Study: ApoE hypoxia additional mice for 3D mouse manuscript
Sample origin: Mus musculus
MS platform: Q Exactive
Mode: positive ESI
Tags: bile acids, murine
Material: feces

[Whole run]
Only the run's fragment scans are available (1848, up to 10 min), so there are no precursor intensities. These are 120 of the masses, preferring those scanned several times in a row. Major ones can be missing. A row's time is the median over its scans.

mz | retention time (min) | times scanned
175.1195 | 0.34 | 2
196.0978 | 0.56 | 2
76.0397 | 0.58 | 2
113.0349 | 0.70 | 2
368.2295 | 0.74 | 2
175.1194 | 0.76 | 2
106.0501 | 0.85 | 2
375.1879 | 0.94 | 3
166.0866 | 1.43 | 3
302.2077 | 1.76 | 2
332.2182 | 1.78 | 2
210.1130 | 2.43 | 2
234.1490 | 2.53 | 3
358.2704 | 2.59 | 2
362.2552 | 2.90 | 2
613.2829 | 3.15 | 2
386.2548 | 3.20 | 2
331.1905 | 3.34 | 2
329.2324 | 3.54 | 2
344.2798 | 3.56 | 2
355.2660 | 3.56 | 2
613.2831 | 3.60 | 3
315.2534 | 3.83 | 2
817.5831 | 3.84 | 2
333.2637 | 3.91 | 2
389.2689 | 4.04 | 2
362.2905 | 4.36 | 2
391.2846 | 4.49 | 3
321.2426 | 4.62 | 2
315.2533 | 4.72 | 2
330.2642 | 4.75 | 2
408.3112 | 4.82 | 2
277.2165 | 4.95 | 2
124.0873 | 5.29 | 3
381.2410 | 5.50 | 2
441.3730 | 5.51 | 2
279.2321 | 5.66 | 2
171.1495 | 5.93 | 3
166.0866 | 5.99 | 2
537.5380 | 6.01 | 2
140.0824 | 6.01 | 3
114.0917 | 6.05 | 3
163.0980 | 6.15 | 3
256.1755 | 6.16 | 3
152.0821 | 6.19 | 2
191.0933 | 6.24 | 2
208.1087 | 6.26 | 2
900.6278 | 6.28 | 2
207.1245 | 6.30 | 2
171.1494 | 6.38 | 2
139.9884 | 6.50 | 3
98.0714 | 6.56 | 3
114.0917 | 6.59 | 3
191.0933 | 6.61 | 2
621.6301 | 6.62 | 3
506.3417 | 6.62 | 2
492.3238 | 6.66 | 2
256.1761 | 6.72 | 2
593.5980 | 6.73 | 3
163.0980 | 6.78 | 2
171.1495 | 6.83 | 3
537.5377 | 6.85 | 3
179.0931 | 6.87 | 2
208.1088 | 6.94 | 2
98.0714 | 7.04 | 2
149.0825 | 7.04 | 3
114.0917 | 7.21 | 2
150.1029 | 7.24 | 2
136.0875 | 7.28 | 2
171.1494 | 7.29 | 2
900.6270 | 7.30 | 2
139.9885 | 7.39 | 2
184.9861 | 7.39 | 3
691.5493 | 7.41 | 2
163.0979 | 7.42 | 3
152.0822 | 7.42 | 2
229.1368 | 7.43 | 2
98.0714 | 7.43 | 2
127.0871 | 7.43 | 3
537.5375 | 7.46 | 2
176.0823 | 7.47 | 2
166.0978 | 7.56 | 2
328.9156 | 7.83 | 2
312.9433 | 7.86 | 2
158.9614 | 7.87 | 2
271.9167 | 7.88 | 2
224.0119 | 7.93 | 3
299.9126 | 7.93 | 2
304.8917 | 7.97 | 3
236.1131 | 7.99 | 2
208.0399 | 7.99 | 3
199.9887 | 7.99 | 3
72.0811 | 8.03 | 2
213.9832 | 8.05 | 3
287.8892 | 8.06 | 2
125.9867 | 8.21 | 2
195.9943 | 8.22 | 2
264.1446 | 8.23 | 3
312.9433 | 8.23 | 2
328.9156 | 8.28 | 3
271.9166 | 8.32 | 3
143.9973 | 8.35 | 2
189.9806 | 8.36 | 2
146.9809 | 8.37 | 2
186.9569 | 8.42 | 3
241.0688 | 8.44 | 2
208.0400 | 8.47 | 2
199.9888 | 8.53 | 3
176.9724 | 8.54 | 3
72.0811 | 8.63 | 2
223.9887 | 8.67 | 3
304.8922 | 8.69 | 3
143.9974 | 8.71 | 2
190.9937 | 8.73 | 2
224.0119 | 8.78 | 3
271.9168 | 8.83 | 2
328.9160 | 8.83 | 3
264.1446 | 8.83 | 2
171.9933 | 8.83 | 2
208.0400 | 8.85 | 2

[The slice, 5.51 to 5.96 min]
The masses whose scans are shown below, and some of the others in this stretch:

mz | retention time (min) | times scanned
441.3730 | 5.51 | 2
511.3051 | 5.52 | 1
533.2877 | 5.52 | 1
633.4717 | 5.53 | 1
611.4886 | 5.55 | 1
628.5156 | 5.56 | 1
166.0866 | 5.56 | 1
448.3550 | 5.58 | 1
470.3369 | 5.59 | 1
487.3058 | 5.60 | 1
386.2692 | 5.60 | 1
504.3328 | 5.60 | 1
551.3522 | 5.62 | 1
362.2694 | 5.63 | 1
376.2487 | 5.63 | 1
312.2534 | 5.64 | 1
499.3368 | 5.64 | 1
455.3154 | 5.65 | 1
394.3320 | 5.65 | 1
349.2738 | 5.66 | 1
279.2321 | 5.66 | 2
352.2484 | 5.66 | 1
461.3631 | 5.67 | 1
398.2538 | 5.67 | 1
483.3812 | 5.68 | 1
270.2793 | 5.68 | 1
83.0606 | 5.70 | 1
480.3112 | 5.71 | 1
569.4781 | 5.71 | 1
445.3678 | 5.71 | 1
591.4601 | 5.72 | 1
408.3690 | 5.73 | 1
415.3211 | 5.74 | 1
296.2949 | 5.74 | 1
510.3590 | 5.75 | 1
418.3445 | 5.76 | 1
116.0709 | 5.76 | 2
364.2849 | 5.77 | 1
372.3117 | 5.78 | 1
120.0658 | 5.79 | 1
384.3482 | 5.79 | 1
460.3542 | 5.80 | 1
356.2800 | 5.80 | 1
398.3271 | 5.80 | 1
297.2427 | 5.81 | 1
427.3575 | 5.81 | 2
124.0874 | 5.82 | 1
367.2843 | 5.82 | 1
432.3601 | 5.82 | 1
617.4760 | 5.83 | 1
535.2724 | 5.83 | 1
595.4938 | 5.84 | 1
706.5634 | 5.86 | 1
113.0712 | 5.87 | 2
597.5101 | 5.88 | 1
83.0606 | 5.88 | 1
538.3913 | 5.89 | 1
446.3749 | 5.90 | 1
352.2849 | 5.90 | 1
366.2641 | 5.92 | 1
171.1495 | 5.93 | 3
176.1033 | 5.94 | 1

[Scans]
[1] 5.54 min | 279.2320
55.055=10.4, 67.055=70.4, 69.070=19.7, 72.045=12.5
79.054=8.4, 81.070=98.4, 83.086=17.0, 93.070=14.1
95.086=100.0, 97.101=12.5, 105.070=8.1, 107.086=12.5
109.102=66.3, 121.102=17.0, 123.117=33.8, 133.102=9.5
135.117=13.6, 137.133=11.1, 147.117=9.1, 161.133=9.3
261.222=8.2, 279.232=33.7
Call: The ion is C18H31O2+. (p = 1.00). Class: Fatty Acyls.
Peak assignments: 279.232 = C18H31O2+ precursor | 261.222 = C18H29O+ loss of H2O | 161.133 = C12H17+ | 147.117 = C11H15+ | 137.133 = C10H17+ | 135.117 = C10H15+ | 133.102 = C10H13+ | 123.117 = C9H15+ | 121.102 = C9H13+ | 109.102 = C8H13+ | 107.086 = C8H11+ | 105.070 = C8H9+ | 97.101 = C7H13+ | 95.086 = C7H11+ | 93.070 = C7H9+ | 83.086 = C6H11+ | 81.070 = C6H9+ | 79.054 = C6H7+ | 69.070 = C5H9+ | 67.055 = C5H7+ | 55.055 = C4H7+

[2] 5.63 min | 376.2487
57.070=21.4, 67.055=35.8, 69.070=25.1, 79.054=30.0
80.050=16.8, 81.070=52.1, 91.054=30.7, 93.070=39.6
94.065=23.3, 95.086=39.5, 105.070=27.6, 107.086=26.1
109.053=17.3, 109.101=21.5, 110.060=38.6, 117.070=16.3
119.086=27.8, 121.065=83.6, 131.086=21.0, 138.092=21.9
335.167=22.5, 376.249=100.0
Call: The ion is C22H34NO4+. (p = 0.99).
Peak assignments: 376.249 = C22H34NO4+ precursor | 138.092 = C8H12NO+ | 131.086 = C10H11+ | 121.065 = C8H9O+ | 119.086 = C9H11+ | 117.070 = C9H9+ | 110.060 = C6H8NO+ | 109.101 = C8H13+ | 109.053 = C6H7NO+• | 107.086 = C8H11+ | 105.070 = C8H9+ | 95.086 = C7H11+ | 94.065 = C6H8N+ | 93.070 = C7H9+ | 91.054 = C7H7+ | 81.070 = C6H9+ | 80.050 = C5H6N+ | 79.054 = C6H7+ | 69.070 = C5H9+ | 67.055 = C5H7+ | 57.070 = C4H9+

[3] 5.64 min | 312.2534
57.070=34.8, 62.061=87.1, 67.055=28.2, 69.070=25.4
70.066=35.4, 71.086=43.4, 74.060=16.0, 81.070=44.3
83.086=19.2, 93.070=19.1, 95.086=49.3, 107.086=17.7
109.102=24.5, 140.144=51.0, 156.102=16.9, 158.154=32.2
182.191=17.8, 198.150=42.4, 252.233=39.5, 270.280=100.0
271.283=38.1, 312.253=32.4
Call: Tentative composition C18H34NO3+. (p = 0.71).
Peak assignments: 312.253 = C18H34NO3+ precursor | 252.233 = C16H30NO+ loss of C2H4O2 | 198.150 = C11H20NO2+ | 182.191 = C12H24N+ | 158.154 = C9H20NO+ | 156.102 = C8H14NO2+ | 140.144 = C9H18N+ | 109.102 = C8H13+ | 107.086 = C8H11+ | 95.086 = C7H11+ | 93.070 = C7H9+ | 83.086 = C6H11+ | 81.070 = C6H9+ | 74.060 = C3H8NO+ | 71.086 = C5H11+ | 70.066 = C4H8N+ | 69.070 = C5H9+ | 67.055 = C5H7+ | 62.061 = C2H8NO+ | 57.070 = C4H9+

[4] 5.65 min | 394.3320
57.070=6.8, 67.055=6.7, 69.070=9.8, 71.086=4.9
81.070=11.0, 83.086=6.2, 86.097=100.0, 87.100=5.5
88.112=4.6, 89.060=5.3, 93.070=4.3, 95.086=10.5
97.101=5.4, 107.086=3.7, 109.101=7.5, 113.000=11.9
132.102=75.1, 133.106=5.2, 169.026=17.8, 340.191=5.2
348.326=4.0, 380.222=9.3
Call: C24H43NO3, [M+H]+: FA 18:2 amide of leucine or an isomer (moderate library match).
Peak assignments: 348.326 = C23H42NO+ loss of CH2O2 | 132.102 = C6H14NO2+ | 109.101 = C8H13+ | 107.086 = C8H11+ | 97.101 = C7H13+ | 95.086 = C7H11+ | 93.070 = C7H9+ | 88.112 = C5H14N+ | 86.097 = C5H12N+ | 83.086 = C6H11+ | 81.070 = C6H9+ | 71.086 = C5H11+ | 69.070 = C5H9+ | 67.055 = C5H7+ | 57.070 = C4H9+

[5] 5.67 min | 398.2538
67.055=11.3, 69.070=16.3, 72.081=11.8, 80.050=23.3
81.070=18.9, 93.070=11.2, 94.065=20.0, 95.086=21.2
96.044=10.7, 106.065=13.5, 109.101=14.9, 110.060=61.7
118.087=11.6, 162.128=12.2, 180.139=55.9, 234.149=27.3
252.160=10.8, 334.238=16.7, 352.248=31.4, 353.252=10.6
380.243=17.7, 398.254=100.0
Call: The ion is C21H36NO6+. (p = 0.97).
Peak assignments: 398.254 = C21H36NO6+ precursor | 380.243 = C21H34NO5+ loss of H2O | 352.248 = C20H34NO4+ loss of CH2O2 | 334.238 = C20H32NO3+ loss of CH2O2 + H2O | 252.160 = C14H22NO3+ | 234.149 = C14H20NO2+ | 180.139 = C11H18NO+ | 162.128 = C11H16N+ | 118.087 = C5H12NO2+ | 110.060 = C6H8NO+ | 109.101 = C8H13+ | 106.065 = C7H8N+ | 96.044 = C5H6NO+ | 95.086 = C7H11+ | 94.065 = C6H8N+ | 93.070 = C7H9+ | 81.070 = C6H9+ | 80.050 = C5H6N+ | 72.081 = C4H10N+ | 69.070 = C5H9+ | 67.055 = C5H7+

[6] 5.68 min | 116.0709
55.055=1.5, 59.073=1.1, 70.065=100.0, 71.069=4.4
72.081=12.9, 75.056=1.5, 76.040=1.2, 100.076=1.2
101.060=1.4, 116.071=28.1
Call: The ion is C5H10NO2+. (p = 1.00). Class: Carboxylic acids and derivatives.
Peak assignments: 116.071 = C5H10NO2+ precursor | 72.081 = C4H10N+ loss of CO2 | 70.065 = C4H8N+ loss of CH2O2

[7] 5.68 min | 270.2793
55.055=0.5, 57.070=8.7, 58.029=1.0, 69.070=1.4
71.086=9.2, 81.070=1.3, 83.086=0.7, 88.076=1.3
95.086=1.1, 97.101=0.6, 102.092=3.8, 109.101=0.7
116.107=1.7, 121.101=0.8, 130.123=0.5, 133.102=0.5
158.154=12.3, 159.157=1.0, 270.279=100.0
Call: The ion is C17H36NO+. (p = 1.00).
Peak assignments: 270.279 = C17H36NO+ precursor | 158.154 = C9H20NO+ | 130.123 = C7H16NO+ | 121.101 = C9H13+ | 116.107 = C6H14NO+ | 109.101 = C8H13+ | 102.092 = C5H12NO+ | 97.101 = C7H13+ | 95.086 = C7H11+ | 88.076 = C4H10NO+ | 83.086 = C6H11+ | 81.070 = C6H9+ | 71.086 = C5H11+ | 69.070 = C5H9+ | 58.029 = C2H4NO+ | 57.070 = C4H9+ | 55.055 = C4H7+

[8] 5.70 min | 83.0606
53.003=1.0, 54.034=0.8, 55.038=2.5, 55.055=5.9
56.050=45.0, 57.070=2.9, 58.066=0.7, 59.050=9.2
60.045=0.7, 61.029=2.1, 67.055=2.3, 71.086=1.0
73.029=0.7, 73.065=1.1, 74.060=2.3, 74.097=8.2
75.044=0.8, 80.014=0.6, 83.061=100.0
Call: The ion is C4H7N2+. (p = 0.99). Class: Azoles. Possibly formed in the source.
Peak assignments: 83.061 = C4H7N2+ precursor | 56.050 = C3H6N+ loss of HCN

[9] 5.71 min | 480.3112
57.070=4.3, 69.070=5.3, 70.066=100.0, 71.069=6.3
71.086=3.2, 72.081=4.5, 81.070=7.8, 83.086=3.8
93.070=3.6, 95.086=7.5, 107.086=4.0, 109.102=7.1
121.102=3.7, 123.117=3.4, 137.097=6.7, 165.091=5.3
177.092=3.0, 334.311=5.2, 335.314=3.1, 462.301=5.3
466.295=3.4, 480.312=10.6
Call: Tentative composition C30H42NO4+. (p = 0.86).
Peak assignments: 480.312 = C30H42NO4+ precursor | 462.301 = C30H40NO3+ loss of H2O | 165.091 = C10H13O2+ | 137.097 = C9H13O+ | 109.102 = C8H13+ | 95.086 = C7H11+ | 81.070 = C6H9+ | 72.081 = C4H10N+ | 70.066 = C4H8N+ | 69.070 = C5H9+ | 57.070 = C4H9+

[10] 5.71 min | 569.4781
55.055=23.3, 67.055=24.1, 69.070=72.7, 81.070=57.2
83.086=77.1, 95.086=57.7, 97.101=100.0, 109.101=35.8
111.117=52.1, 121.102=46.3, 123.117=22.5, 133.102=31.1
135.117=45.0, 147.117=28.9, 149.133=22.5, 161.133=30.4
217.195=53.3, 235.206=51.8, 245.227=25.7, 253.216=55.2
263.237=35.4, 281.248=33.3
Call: Tentative composition C34H65O6+. (p = 0.85).
Peak assignments: 281.248 = C18H33O2+ | 263.237 = C18H31O+ | 253.216 = C16H29O2+ | 245.227 = C18H29+ | 235.206 = C16H27O+ | 217.195 = C16H25+ | 161.133 = C12H17+ | 149.133 = C11H17+ | 147.117 = C11H15+ | 135.117 = C10H15+ | 133.102 = C10H13+ | 123.117 = C9H15+ | 121.102 = C9H13+ | 111.117 = C8H15+ | 109.101 = C8H13+ | 97.101 = C7H13+ | 95.086 = C7H11+ | 83.086 = C6H11+ | 81.070 = C6H9+ | 69.070 = C5H9+ | 67.055 = C5H7+ | 55.055 = C4H7+

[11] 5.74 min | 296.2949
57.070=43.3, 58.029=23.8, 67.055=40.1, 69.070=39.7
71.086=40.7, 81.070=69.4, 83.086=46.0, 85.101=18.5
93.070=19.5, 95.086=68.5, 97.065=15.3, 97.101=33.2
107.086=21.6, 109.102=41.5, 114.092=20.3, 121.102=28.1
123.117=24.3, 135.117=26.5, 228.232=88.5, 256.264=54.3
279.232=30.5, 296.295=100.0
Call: Ion C19H38NO+, likely [M+H]+ of C19H37NO; structure open. (p = 0.75).
Peak assignments: 296.295 = C19H38NO+ precursor | 256.264 = C16H34NO+ loss of C3H4 | 228.232 = C14H30NO+ loss of C5H8 | 135.117 = C10H15+ | 123.117 = C9H15+ | 121.102 = C9H13+ | 114.092 = C6H12NO+ | 109.102 = C8H13+ | 107.086 = C8H11+ | 97.101 = C7H13+ | 97.065 = C6H9O+ | 95.086 = C7H11+ | 93.070 = C7H9+ | 85.101 = C6H13+ | 83.086 = C6H11+ | 81.070 = C6H9+ | 71.086 = C5H11+ | 69.070 = C5H9+ | 67.055 = C5H7+ | 58.029 = C2H4NO+ | 57.070 = C4H9+

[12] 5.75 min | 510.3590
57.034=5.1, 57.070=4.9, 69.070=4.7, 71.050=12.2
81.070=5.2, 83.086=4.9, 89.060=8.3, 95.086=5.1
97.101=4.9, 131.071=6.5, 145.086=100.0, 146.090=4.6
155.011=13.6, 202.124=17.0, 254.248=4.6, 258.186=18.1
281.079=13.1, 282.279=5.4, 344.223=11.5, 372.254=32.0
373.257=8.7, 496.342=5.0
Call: Tentative formulas, best first: C32H48NO4+ 0.76. Assuming C32H48NO4+: assigned product ions: 496.342 C31H46NO4+, 372.254 C23H34NO3+, 344.223 C21H30NO3+, 282.279 C18H36NO+, 258.186 C17H24NO+, 254.248 C16H32NO+, 202.124 C13H16NO+, 145.086 C7H13O3+, 131.071 C6H11O3+, 97.101 C7H13+, 95.086 C7H11+, 83.086 C6H11+, 81.070 C6H9+, 71.050 C4H7O+, 69.070 C5H9+, 57.070 C4H9+, 57.034 C3H5O+. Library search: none.

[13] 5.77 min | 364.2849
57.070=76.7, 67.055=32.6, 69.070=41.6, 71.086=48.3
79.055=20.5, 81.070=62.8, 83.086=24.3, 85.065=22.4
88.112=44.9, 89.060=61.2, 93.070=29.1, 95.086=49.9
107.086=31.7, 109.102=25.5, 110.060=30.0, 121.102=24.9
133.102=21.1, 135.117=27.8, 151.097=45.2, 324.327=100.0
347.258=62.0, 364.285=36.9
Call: The ion is C22H38NO3+. (p = 1.00).
Peak assignments: 364.285 = C22H38NO3+ precursor | 347.258 = C22H35O3+ loss of NH3 | 135.117 = C10H15+ | 133.102 = C10H13+ | 121.102 = C9H13+ | 110.060 = C6H8NO+ | 109.102 = C8H13+ | 107.086 = C8H11+ | 95.086 = C7H11+ | 93.070 = C7H9+ | 88.112 = C5H14N+ | 85.065 = C5H9O+ | 83.086 = C6H11+ | 81.070 = C6H9+ | 79.055 = C6H7+ | 71.086 = C5H11+ | 69.070 = C5H9+ | 67.055 = C5H7+ | 57.070 = C4H9+

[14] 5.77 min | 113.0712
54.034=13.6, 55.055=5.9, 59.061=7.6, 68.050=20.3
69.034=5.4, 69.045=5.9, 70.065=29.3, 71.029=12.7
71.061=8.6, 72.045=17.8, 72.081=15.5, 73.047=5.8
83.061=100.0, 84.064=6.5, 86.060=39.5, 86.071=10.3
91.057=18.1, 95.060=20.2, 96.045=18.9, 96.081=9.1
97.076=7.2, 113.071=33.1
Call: Ion C5H9N2O+, likely [M+H]+ of C5H8N2O; structure open. (p = 0.80).
Peak assignments: 113.071 = C5H9N2O+ precursor | 96.045 = C5H6NO+ loss of NH3 | 95.060 = C5H7N2+ loss of H2O | 86.060 = C4H8NO+ loss of HCN | 83.061 = C4H7N2+ loss of CH2O | 72.045 = C3H6NO+ loss of C2H3N | 71.061 = C3H7N2+ loss of C2H2O | 70.065 = C4H8N+ loss of HNCO | 69.045 = C3H5N2+ loss of C2H4O | 69.034 = C4H5O+ loss of CH4N2 | 68.050 = C4H6N+ loss of CH3NO | 59.061 = C2H7N2+ loss of C3H2O | 55.055 = C4H7+ loss of CH2N2O | 54.034 = C3H4N+ loss of C2H5NO

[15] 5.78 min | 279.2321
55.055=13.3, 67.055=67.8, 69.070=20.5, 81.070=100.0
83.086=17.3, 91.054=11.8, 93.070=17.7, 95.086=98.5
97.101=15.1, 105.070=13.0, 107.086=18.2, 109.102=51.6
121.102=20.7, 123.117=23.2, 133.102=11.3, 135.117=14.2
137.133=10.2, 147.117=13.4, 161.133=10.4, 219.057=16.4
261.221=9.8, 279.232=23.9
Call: The ion is C18H31O2+. (p = 1.00).
Peak assignments: 279.232 = C18H31O2+ precursor | 261.221 = C18H29O+ loss of H2O | 161.133 = C12H17+ | 147.117 = C11H15+ | 137.133 = C10H17+ | 135.117 = C10H15+ | 133.102 = C10H13+ | 123.117 = C9H15+ | 121.102 = C9H13+ | 109.102 = C8H13+ | 107.086 = C8H11+ | 105.070 = C8H9+ | 97.101 = C7H13+ | 95.086 = C7H11+ | 93.070 = C7H9+ | 91.054 = C7H7+ | 83.086 = C6H11+ | 81.070 = C6H9+ | 69.070 = C5H9+ | 67.055 = C5H7+ | 55.055 = C4H7+

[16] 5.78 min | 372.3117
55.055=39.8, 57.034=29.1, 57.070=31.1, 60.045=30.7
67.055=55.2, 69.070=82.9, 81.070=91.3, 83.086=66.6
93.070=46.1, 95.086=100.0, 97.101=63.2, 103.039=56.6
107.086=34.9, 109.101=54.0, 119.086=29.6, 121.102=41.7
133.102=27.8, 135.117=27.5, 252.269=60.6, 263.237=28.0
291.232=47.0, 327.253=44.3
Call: The ion is C21H42NO4+. (p = 1.00).
Peak assignments: 327.253 = C19H35O4+ loss of C2H7N | 291.232 = C19H31O2+ | 263.237 = C18H31O+ | 252.269 = C17H34N+ | 135.117 = C10H15+ | 133.102 = C10H13+ | 121.102 = C9H13+ | 119.086 = C9H11+ | 109.101 = C8H13+ | 107.086 = C8H11+ | 103.039 = C4H7O3+ | 97.101 = C7H13+ | 95.086 = C7H11+ | 93.070 = C7H9+ | 83.086 = C6H11+ | 81.070 = C6H9+ | 69.070 = C5H9+ | 67.055 = C5H7+ | 57.070 = C4H9+ | 57.034 = C3H5O+ | 55.055 = C4H7+

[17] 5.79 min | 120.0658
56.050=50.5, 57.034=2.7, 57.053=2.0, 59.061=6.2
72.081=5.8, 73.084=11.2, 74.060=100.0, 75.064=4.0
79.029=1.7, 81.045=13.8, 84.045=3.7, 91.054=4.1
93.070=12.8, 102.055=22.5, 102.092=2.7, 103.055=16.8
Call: Likely threonine, CC(O)C(N)C(=O)O (C4H9NO3, [M+H]+). (p = 0.74).
Chance of each structure for C4H9NO3 [M+H]+: threonine, CC(O)C(N)C(=O)O: 0.74 | Homoserine, NC(CCO)C(=O)O: 0.05 | other: 0.21
Peak assignments: 102.055 = C4H8NO2+ loss of H2O | 74.060 = C3H8NO+ loss of CH2O2 | 56.050 = C3H6N+ loss of CH2O2 + H2O

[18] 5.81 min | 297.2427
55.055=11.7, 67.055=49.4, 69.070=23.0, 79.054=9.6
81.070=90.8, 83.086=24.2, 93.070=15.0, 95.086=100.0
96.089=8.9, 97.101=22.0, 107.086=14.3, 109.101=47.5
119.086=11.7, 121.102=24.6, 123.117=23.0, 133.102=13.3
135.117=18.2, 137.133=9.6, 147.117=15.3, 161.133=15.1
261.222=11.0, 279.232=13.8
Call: The ion is C18H33O3+. (p = 1.00).
Peak assignments: 279.232 = C18H31O2+ loss of H2O | 261.222 = C18H29O+ loss of 2 H2O | 161.133 = C12H17+ | 147.117 = C11H15+ | 137.133 = C10H17+ | 135.117 = C10H15+ | 133.102 = C10H13+ | 123.117 = C9H15+ | 121.102 = C9H13+ | 119.086 = C9H11+ | 109.101 = C8H13+ | 107.086 = C8H11+ | 97.101 = C7H13+ | 95.086 = C7H11+ | 93.070 = C7H9+ | 83.086 = C6H11+ | 81.070 = C6H9+ | 79.054 = C6H7+ | 69.070 = C5H9+ | 67.055 = C5H7+ | 55.055 = C4H7+

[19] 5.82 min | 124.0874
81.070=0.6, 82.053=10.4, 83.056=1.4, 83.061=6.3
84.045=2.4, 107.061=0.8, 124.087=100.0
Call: The ion is C6H10N3+. (p = 0.99).
Peak assignments: 124.087 = C6H10N3+ precursor | 107.061 = C6H7N2+ loss of NH3 | 83.061 = C4H7N2+ loss of C2H3N

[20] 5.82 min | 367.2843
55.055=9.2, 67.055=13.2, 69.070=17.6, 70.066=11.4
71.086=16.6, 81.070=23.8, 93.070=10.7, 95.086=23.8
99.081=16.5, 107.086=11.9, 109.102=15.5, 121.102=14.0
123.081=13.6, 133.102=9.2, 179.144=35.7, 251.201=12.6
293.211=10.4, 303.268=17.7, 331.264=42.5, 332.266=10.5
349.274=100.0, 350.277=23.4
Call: The ion is best explained as C22H39O4+.
Peak assignments: 349.274 = C22H37O3+ loss of H2O | 331.264 = C22H35O2+ loss of 2 H2O | 303.268 = C21H35O+ loss of CH2O2 + H2O | 293.211 = C18H29O3+ loss of C4H10O | 251.201 = C16H27O2+ | 179.144 = C12H19O+ | 133.102 = C10H13+ | 123.081 = C8H11O+ | 121.102 = C9H13+ | 109.102 = C8H13+ | 107.086 = C8H11+ | 99.081 = C6H11O+ | 95.086 = C7H11+ | 93.070 = C7H9+ | 81.070 = C6H9+ | 71.086 = C5H11+ | 69.070 = C5H9+ | 67.055 = C5H7+ | 55.055 = C4H7+

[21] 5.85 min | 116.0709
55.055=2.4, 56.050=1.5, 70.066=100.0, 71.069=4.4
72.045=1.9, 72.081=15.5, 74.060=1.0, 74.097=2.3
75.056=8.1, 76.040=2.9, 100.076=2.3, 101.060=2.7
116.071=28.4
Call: Ion C5H10NO2+, likely [M+H]+ of C5H9NO2; structure open. (p = 0.92). Class: Carboxylic acids and derivatives.
Chance of each structure for C5H9NO2 [M+H]+: Proline, O=C(O)C1CCCN1: 0.32 | 2-imino-3-methylbutanoic acid, CC(C)C(=N)C(=O)O: 0.04 | 2-(prop-1-enylamino)acetic acid, CC=CNCC(=O)O: 0.03 | other: 0.61
Peak assignments: 116.071 = C5H10NO2+ precursor | 72.081 = C4H10N+ loss of CO2 | 70.066 = C4H8N+ loss of CH2O2

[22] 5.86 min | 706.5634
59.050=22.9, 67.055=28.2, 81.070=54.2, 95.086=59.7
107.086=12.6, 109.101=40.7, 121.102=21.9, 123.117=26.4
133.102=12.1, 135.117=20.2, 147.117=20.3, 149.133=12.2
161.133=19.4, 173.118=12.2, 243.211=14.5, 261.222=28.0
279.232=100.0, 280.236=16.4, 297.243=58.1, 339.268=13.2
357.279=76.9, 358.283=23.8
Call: Tentative formulas, best first: C42H76NO7+ 0.86. The first would be C42H75NO7 as [M+H]+. Assuming C42H76NO7+: fragment formulas: 357.279 C24H37O2+, 339.268 C24H35O+, 297.243 C18H33O3+, 279.232 C18H31O2+, 261.222 C18H29O+, 243.211 C18H27+, 173.118 C9H17O3+, 161.133 C12H17+, 149.133 C11H17+, 147.117 C11H15+, 135.117 C10H15+, 133.102 C10H13+, 123.117 C9H15+, 121.102 C9H13+, 109.101 C8H13+, 107.086 C8H11+, 95.086 C7H11+, 81.070 C6H9+, 67.055 C5H7+, 59.050 C3H7O+. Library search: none.

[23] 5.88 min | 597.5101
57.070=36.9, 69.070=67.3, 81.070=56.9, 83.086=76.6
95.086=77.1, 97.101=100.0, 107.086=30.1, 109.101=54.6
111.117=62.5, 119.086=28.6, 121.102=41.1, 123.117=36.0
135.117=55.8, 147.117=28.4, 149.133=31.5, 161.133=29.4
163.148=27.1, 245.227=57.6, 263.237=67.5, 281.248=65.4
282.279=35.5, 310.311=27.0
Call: The ion is C36H69O6+. (p = 0.99).
Peak assignments: 281.248 = C18H33O2+ | 263.237 = C18H31O+ | 245.227 = C18H29+ | 163.148 = C12H19+ | 161.133 = C12H17+ | 149.133 = C11H17+ | 147.117 = C11H15+ | 135.117 = C10H15+ | 123.117 = C9H15+ | 121.102 = C9H13+ | 119.086 = C9H11+ | 111.117 = C8H15+ | 109.101 = C8H13+ | 107.086 = C8H11+ | 97.101 = C7H13+ | 95.086 = C7H11+ | 83.086 = C6H11+ | 81.070 = C6H9+ | 69.070 = C5H9+ | 57.070 = C4H9+

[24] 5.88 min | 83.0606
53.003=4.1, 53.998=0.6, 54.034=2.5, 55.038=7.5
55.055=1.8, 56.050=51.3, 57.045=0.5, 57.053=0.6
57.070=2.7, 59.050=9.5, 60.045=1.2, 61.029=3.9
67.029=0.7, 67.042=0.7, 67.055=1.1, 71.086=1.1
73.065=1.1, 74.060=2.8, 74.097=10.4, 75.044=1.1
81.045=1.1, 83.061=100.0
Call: Ion C4H7N2+, likely [M+H]+ of C4H6N2; structure open. (p = 0.98).
Chance of each structure for C4H6N2 [M+H]+: 1-Methylimidazole, Cn1ccnc1: 0.18 | 4-methylimidazole, Cc1cnc[nH]1: 0.07 | other: 0.75
Peak assignments: 83.061 = C4H7N2+ precursor | 56.050 = C3H6N+ loss of HCN | 54.034 = C3H4N+ loss of CH3N

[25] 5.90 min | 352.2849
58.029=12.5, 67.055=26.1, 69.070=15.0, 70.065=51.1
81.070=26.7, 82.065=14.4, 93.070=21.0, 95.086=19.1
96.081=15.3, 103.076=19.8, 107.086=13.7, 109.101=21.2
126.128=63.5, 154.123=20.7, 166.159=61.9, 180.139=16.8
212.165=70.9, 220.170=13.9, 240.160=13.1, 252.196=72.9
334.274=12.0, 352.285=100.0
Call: The ion is C21H38NO3+. (p = 0.98).
Peak assignments: 352.285 = C21H38NO3+ precursor | 334.274 = C21H36NO2+ loss of H2O | 252.196 = C15H26NO2+ | 240.160 = C13H22NO3+ | 220.170 = C14H22NO+ | 212.165 = C12H22NO2+ | 180.139 = C11H18NO+ | 166.159 = C11H20N+ | 154.123 = C9H16NO+ | 126.128 = C8H16N+ | 109.101 = C8H13+ | 107.086 = C8H11+ | 103.076 = C5H11O2+ | 96.081 = C6H10N+ | 95.086 = C7H11+ | 93.070 = C7H9+ | 82.065 = C5H8N+ | 81.070 = C6H9+ | 70.065 = C4H8N+ | 69.070 = C5H9+ | 67.055 = C5H7+ | 58.029 = C2H4NO+

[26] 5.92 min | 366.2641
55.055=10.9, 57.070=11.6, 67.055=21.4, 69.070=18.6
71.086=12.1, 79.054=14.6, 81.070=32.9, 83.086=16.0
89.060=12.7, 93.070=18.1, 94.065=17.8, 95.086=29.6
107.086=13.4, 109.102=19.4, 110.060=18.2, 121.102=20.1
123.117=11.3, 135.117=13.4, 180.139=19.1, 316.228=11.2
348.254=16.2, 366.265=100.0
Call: The ion is C21H36NO4+. (p = 0.99).
Peak assignments: 366.265 = C21H36NO4+ precursor | 348.254 = C21H34NO3+ loss of H2O | 316.228 = C20H30NO2+ | 180.139 = C11H18NO+ | 135.117 = C10H15+ | 123.117 = C9H15+ | 121.102 = C9H13+ | 110.060 = C6H8NO+ | 109.102 = C8H13+ | 107.086 = C8H11+ | 95.086 = C7H11+ | 94.065 = C6H8N+ | 93.070 = C7H9+ | 83.086 = C6H11+ | 81.070 = C6H9+ | 79.054 = C6H7+ | 71.086 = C5H11+ | 69.070 = C5H9+ | 67.055 = C5H7+ | 57.070 = C4H9+ | 55.055 = C4H7+

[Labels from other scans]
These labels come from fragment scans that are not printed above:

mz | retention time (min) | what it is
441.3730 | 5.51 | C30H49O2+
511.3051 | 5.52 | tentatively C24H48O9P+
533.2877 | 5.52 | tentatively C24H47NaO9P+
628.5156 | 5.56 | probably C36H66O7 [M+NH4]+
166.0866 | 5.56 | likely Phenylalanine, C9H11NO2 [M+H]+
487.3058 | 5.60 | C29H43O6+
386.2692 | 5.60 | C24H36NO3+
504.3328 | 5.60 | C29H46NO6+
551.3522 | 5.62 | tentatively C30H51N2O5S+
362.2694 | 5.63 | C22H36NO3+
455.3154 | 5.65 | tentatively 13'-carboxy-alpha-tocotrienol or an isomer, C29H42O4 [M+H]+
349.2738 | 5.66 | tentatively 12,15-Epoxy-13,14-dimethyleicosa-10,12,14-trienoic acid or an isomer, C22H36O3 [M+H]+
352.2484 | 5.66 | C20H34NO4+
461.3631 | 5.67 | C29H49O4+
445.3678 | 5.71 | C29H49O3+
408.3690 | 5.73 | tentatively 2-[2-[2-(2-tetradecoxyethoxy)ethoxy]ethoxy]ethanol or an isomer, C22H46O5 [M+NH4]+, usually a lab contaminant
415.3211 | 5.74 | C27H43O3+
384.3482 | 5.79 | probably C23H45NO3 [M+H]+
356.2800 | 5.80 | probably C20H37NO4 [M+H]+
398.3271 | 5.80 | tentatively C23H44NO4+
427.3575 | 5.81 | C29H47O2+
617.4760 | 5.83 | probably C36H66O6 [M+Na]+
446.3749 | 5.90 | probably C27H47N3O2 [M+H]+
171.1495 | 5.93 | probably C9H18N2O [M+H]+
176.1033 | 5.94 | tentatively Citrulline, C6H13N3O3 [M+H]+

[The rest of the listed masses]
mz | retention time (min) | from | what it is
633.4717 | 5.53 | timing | probably [M+Na]+ of the molecule that gives 628.5156 (C36H66O7)
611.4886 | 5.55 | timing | probably [M+H]+ of the molecule that gives 628.5156 (C36H66O7)
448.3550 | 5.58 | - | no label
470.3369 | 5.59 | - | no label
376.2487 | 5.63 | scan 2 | C22H34NO4+
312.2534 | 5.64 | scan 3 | tentatively C18H34NO3+
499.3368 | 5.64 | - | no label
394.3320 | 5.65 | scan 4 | tentatively FA 18:2 amide of leucine or an isomer, C24H43NO3 [M+H]+
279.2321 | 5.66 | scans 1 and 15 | C18H31O2+
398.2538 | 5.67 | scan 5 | C21H36NO6+
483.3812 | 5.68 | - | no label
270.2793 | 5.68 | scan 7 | C17H36NO+
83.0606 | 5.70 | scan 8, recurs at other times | C4H7N2+ (perhaps background, or a peak's tail)
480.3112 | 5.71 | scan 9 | tentatively C30H42NO4+
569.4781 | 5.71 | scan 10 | tentatively C34H65O6+
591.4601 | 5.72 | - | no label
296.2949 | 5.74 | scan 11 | probably C19H37NO [M+H]+
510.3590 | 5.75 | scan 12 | no label
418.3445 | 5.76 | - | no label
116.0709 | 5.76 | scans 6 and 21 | probably C5H9NO2 [M+H]+
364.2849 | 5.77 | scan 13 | C22H38NO3+
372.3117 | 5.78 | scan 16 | C21H42NO4+
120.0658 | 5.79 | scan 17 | likely threonine, C4H9NO3 [M+H]+
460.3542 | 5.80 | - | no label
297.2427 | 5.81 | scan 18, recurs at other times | C18H33O3+ (perhaps background, or a peak's tail)
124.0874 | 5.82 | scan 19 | C6H10N3+
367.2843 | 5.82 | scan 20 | C22H39O4+
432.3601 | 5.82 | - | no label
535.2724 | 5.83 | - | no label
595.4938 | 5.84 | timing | probably [M+H]+ of the molecule that gives 617.4760 (C36H66O6)
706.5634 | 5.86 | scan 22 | no label
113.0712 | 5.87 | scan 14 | probably C5H8N2O [M+H]+
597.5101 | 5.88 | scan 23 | C36H69O6+
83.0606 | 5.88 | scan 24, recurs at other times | probably C4H6N2 [M+H]+ (perhaps background, or a peak's tail)
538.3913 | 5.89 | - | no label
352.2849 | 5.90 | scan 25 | C21H38NO3+
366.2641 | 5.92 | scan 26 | C21H36NO4+

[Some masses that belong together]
- At 5.56 min, 3 masses probably come from one molecule, C36H66O7: 628.5156 [M+NH4]+, 611.4886 [M+H]+ and 633.4717 [M+Na]+.
- At 5.83 min, 2 masses probably come from one molecule, C36H66O6: 617.4760 [M+Na]+ and 595.4938 [M+H]+.